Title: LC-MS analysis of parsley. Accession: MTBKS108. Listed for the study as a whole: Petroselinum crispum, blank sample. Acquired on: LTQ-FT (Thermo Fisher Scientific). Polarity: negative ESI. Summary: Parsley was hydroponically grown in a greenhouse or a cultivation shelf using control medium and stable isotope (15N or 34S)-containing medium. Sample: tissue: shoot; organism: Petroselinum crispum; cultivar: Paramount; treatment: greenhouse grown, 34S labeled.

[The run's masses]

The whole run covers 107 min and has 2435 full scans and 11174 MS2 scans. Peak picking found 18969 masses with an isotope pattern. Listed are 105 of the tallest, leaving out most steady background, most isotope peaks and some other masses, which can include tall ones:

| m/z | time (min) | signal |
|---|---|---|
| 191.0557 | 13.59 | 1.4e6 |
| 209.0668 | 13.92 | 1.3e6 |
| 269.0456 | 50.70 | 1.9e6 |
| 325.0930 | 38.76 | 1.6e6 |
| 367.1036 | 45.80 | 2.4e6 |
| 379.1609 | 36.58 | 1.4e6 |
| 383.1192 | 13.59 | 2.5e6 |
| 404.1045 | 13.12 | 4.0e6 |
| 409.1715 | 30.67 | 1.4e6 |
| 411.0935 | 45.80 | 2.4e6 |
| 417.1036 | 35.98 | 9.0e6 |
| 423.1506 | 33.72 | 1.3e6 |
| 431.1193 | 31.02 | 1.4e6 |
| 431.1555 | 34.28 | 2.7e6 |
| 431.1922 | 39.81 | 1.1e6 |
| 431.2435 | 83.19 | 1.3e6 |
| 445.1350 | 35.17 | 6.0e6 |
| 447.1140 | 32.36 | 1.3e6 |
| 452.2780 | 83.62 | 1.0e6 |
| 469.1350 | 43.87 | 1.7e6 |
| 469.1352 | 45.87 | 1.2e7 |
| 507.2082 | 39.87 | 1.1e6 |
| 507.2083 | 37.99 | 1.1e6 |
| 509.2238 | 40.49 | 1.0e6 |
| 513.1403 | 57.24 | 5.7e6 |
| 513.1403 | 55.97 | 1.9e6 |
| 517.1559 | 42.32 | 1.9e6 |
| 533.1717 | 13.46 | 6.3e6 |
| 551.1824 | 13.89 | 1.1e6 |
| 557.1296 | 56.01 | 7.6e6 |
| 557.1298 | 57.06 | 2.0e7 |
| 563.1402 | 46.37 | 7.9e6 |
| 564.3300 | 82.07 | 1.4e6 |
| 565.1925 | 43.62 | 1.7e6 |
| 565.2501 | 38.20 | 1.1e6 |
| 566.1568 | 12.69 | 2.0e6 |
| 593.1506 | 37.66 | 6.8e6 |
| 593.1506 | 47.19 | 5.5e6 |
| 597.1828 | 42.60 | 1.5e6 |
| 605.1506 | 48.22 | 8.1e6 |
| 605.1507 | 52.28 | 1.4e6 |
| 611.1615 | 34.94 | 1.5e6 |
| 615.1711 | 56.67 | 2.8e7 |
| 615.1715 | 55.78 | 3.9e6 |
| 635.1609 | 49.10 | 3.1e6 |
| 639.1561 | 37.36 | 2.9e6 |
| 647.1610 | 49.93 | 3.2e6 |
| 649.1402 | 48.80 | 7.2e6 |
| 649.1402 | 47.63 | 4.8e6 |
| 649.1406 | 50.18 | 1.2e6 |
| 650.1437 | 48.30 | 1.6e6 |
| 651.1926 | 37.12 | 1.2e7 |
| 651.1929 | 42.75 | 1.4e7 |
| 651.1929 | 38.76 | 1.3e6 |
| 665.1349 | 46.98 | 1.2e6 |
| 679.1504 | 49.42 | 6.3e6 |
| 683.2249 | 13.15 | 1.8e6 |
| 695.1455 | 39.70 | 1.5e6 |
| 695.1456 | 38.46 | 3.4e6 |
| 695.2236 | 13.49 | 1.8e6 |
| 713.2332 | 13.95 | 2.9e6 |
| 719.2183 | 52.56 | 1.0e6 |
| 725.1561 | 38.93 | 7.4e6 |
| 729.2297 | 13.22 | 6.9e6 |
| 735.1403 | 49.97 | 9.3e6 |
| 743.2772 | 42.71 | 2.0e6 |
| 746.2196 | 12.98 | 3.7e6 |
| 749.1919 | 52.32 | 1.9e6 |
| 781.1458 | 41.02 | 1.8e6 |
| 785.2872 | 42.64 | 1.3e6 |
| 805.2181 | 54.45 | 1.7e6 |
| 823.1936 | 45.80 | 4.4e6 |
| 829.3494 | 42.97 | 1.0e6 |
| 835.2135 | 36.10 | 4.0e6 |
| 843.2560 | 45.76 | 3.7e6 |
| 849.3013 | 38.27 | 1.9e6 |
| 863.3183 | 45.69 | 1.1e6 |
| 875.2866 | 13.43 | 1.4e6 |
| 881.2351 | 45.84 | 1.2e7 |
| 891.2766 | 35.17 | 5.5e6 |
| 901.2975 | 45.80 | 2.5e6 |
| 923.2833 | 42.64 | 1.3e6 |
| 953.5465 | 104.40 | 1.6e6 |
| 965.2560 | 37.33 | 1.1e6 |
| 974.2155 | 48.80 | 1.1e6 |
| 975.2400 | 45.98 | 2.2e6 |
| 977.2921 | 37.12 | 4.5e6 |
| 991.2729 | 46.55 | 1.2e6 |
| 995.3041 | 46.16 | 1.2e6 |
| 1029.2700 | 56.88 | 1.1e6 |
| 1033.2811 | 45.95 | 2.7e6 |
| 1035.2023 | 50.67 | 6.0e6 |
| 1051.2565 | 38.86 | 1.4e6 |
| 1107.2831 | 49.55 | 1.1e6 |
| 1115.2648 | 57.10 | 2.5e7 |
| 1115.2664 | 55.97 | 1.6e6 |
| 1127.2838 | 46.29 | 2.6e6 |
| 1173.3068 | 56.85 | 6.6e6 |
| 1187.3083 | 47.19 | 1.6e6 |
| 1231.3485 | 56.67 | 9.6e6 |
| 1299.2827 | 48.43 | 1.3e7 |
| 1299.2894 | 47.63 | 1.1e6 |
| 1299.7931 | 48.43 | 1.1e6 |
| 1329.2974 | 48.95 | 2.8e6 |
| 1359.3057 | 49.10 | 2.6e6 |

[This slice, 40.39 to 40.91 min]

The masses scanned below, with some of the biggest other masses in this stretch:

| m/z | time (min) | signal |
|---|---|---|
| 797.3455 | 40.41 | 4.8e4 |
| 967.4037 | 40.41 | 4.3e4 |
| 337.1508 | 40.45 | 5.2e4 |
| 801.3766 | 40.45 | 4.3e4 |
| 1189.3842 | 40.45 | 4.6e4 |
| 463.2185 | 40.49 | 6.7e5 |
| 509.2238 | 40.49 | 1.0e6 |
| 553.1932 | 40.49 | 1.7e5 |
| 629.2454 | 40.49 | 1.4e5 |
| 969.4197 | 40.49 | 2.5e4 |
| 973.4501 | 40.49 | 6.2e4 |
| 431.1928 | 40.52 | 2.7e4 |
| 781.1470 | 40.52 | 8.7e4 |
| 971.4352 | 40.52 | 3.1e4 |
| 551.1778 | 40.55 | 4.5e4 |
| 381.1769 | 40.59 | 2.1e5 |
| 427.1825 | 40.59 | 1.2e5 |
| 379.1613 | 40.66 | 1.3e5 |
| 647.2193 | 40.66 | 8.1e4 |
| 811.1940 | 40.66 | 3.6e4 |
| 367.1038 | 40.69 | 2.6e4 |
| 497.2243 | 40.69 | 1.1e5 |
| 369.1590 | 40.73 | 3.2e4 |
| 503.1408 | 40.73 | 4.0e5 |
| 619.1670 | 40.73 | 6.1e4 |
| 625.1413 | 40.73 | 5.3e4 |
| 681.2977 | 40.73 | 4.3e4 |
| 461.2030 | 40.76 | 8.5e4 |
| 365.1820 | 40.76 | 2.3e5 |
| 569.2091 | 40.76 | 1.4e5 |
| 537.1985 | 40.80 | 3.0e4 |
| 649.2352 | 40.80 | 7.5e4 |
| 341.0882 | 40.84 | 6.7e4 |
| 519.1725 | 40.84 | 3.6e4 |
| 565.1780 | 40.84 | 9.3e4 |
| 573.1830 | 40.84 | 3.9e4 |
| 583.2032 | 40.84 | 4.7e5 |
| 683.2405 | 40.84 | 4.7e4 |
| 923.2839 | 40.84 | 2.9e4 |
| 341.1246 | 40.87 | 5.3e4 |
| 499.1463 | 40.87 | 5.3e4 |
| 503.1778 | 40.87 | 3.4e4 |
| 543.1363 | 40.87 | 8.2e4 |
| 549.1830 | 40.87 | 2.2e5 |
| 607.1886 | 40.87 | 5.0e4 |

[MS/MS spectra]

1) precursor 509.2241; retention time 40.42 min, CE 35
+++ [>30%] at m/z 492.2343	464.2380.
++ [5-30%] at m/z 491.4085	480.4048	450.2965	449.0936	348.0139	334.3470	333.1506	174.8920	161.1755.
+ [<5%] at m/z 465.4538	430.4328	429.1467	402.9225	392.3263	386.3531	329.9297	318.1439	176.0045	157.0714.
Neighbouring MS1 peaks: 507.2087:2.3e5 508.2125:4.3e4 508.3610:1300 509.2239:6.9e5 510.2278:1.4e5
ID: The ion is C22H37O13-. Another ion of the same compound would help confirm this. Much of the strong signal is not assigned to this ion.

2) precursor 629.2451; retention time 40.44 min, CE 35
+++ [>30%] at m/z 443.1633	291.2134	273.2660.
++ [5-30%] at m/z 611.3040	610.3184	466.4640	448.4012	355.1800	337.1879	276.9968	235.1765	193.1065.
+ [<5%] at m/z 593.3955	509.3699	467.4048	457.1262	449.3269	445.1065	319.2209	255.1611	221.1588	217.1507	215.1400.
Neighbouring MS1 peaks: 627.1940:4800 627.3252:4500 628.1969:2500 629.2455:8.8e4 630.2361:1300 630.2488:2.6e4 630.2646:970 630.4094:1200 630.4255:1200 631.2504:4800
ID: Tentative formulas, best first: C24H46N4O9PS2- 0.21.

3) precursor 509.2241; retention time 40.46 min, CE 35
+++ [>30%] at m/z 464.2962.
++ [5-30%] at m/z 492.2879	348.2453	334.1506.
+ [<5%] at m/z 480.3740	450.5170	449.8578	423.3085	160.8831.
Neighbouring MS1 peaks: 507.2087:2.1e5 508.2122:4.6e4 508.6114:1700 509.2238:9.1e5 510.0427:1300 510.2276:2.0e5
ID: The ion is C22H37O13-. Another ion of the same compound would help confirm this. Much of the strong signal is not assigned to this ion.

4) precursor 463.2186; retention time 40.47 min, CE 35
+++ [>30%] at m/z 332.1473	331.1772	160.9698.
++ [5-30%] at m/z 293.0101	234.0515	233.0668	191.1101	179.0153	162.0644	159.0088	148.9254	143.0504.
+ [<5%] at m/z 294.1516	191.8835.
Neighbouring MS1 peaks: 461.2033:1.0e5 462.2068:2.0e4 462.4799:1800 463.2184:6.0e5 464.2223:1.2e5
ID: Likely formula C21H36O11 ([M-H]-, ion C21H35O11-). A better scan would help confirm this.
Candidates for C21H36O11 [M-H]-, with the chance of each:
5% C=CC(C)(CCC=C(C)CO)OC1OC(COC2OCC(O)C(O)C2O)C(O)C(O)C1O
5% CC1(C)C2CC(OC3OC(COC4OCC(O)(CO)C4O)C(O)C(O)C3O)C1(C)CC2O
90% none of these
Fragment ions:
332.1473 = C15H24O8-•
331.1772 = C16H27O7-
233.0668 = C9H13O7-
143.0504 = C10H7O-

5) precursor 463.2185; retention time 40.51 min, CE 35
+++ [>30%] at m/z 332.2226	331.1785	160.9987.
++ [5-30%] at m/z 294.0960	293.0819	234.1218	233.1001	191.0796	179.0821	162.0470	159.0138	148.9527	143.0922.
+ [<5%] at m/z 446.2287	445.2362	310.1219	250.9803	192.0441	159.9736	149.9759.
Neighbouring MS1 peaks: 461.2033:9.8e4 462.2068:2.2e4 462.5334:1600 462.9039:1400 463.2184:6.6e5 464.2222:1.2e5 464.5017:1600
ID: The ion is C21H35O11-. A better scan would help confirm this.

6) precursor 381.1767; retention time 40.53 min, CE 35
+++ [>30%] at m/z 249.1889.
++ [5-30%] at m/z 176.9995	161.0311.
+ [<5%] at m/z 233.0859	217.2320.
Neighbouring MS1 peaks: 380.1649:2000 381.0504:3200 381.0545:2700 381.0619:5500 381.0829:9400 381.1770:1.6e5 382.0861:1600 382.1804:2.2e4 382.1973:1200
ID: Tentative composition C16H29O10-. Another ion of the same compound would help confirm this. Much of the strong signal is not assigned to this ion.

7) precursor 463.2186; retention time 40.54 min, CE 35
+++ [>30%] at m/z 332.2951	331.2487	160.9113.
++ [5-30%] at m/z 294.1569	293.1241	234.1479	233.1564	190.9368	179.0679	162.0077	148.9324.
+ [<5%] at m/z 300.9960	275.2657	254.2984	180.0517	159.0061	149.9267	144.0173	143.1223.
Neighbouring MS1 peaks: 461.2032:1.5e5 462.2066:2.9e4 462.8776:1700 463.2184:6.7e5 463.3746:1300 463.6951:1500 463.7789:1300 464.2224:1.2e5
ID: The ion is C21H35O11-. A better scan would help confirm this. Much of the strong signal is not assigned to this ion.

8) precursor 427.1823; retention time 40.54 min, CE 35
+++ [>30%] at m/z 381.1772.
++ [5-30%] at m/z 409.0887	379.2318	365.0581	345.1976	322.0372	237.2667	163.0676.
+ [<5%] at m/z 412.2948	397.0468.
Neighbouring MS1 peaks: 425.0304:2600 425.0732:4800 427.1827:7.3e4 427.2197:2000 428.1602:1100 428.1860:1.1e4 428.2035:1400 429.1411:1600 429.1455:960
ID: Tentative composition C17H31O12-.
Fragment ions:
381.1772 = C16H29O10-

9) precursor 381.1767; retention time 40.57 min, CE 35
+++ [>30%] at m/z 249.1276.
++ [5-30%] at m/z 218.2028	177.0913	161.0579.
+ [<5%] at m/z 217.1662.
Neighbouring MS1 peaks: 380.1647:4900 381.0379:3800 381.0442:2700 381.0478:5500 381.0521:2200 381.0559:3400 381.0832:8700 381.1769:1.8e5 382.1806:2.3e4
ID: Elutes with scan 8, whose fragments include this mass, so it may be a piece broken off in the ion source. Going by this scan only: Tentative composition C16H29O10-. Another ion of the same compound would help confirm this. Much of the strong signal is not assigned to this ion.

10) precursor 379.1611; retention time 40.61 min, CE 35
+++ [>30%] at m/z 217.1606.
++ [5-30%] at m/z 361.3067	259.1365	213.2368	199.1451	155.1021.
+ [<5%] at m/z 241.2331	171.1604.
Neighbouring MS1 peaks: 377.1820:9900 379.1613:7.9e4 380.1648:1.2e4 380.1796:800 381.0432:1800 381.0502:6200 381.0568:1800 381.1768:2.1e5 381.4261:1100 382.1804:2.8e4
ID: Likely formula C16H28O10 ([M-H]-, ion C16H27O10-). A better scan would help confirm this.

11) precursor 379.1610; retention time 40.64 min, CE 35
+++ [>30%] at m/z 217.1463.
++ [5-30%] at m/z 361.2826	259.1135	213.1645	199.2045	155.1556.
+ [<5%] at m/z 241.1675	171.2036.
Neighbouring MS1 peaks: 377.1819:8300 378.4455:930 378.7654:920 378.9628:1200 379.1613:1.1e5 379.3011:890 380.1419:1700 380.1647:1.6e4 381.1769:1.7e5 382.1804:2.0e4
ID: The ion is C16H27O10-. A better scan would help confirm this.

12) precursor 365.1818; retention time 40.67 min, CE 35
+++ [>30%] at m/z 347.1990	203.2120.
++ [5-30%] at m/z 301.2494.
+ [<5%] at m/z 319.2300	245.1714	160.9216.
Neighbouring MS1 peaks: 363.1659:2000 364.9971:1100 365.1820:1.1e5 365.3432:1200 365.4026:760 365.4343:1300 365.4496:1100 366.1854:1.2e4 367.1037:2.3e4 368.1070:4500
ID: The ion is C16H29O9-. A better scan would help confirm this. Much of the strong signal is not assigned to this ion.

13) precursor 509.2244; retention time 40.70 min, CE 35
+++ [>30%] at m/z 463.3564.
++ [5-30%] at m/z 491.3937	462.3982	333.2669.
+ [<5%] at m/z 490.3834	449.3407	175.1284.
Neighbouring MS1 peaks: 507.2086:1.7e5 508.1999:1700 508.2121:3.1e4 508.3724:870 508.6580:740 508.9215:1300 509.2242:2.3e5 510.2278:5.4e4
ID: This mass peaks at the same time as that of scan 4, and together they fit one molecule, C21H36O11, as [M-H]- there and [M+HCOO]- here. So this ion is probably C22H37O13-.

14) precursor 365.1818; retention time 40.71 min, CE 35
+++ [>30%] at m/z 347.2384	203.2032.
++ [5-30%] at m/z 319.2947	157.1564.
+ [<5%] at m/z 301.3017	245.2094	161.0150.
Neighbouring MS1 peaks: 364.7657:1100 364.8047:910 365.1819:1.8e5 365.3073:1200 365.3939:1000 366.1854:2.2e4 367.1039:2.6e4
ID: The ion is C16H29O9-. A better scan would help confirm this. Much of the strong signal is not assigned to this ion.

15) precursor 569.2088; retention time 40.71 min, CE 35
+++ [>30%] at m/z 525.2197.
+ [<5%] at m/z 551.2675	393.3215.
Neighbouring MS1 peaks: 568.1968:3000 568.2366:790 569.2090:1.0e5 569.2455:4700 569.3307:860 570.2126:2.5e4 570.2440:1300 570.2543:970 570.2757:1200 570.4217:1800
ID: Tentative composition C23H37O16-.
Fragment ions:
525.2197 = C22H37O14-

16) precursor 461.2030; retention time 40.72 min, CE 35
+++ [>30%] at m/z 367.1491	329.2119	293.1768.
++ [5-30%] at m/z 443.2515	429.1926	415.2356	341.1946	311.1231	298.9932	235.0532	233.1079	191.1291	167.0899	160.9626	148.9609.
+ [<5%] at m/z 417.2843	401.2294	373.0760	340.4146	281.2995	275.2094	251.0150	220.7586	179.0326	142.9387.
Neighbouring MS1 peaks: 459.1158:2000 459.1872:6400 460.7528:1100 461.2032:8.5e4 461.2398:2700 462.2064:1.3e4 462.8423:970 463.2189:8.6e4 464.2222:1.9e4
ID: Tentative composition C21H33O11-. A better scan would help confirm this. Much of the strong signal is not assigned to this ion.

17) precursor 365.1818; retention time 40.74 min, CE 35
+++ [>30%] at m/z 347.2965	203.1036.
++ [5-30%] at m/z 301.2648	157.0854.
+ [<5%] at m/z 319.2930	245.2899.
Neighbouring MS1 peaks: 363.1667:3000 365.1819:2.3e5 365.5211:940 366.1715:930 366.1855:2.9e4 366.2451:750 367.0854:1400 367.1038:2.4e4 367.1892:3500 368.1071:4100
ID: The ion is C16H29O9-. A better scan would help confirm this. Much of the strong signal is not assigned to this ion.

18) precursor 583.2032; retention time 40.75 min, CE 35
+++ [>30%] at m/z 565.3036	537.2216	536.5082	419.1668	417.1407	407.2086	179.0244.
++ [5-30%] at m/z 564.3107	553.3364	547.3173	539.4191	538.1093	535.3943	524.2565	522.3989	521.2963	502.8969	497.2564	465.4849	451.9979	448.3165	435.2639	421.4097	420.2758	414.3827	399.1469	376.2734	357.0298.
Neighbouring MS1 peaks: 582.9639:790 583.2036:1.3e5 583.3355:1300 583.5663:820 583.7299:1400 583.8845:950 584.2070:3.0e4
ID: Tentative composition C27H35O14-. Much of the strong signal is not assigned to this ion.

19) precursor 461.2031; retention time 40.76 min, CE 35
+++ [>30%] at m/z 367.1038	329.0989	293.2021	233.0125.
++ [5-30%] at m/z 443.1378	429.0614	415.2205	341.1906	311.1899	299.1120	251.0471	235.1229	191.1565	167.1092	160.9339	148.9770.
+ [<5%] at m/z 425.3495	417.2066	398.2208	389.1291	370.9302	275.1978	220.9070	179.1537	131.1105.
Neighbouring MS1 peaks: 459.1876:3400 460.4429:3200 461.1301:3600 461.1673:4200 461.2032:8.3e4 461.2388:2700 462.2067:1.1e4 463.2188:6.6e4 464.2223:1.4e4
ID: Tentative composition C21H33O11-. A better scan would help confirm this. Much of the strong signal is not assigned to this ion.

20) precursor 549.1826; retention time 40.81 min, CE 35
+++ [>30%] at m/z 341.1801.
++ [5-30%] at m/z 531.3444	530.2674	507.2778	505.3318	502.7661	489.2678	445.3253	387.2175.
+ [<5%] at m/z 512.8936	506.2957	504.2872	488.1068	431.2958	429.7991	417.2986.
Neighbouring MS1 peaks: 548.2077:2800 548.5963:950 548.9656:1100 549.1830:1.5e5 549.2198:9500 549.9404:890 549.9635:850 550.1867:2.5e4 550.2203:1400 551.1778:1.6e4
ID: Tentative composition C23H33O15-. A better scan would help confirm this.

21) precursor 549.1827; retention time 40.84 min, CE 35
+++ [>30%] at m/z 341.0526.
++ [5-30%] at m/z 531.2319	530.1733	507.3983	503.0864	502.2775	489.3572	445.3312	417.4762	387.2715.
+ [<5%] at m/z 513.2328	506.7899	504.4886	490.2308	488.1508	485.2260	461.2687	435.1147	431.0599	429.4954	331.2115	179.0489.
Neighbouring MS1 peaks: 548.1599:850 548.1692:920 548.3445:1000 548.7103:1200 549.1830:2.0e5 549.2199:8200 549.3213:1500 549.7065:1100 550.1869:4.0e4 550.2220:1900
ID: Tentative composition C23H33O15-.
Fragment ions:
341.0526 = C14H13O10-

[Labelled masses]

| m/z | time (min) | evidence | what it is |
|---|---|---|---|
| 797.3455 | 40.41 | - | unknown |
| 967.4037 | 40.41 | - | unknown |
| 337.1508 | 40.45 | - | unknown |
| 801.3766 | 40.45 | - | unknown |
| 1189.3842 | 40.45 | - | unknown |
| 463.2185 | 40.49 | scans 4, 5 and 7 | probably C21H36O11 [M-H]- |
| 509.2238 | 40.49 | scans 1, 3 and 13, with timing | probably [M+HCOO]- of the molecule that gives 463.2185 (C21H36O11) |
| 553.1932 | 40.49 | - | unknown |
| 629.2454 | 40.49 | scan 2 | unknown |
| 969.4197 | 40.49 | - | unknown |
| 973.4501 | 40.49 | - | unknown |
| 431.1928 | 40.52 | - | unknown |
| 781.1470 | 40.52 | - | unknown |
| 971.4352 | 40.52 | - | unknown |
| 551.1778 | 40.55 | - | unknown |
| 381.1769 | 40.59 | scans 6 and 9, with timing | C16H29O10-, probably an in-source fragment of the molecule that gives 427.1825 (tentatively C17H31O12-) |
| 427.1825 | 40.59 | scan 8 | tentatively C17H31O12- |
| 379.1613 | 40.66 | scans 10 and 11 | probably C16H28O10 [M-H]- |
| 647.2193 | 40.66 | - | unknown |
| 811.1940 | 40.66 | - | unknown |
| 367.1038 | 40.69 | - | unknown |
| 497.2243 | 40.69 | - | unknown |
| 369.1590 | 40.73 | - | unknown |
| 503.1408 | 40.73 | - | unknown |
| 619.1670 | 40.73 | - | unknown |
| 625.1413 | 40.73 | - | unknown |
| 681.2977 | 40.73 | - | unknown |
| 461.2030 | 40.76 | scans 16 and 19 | tentatively C21H33O11- (the spectrum may be mixed) |
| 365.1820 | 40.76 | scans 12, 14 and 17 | probably C16H29O9- (the spectrum may be mixed) |
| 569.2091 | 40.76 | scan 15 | tentatively C23H37O16- |
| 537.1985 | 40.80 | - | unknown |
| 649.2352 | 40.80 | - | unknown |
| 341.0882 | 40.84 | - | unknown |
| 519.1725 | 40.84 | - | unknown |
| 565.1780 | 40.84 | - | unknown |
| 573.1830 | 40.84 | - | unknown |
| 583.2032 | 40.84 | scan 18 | tentatively C27H35O14- (the spectrum may be mixed) |
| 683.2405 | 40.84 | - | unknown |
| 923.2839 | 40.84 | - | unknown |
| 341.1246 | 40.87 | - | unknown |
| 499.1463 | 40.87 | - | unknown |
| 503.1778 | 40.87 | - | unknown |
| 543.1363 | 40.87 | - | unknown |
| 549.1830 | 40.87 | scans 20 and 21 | tentatively C23H33O15- |
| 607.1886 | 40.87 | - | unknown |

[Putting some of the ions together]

- At 40.49 min, 2 masses probably come from one molecule, C21H36O11: 463.2185 [M-H]- and 509.2238 [M+HCOO]-.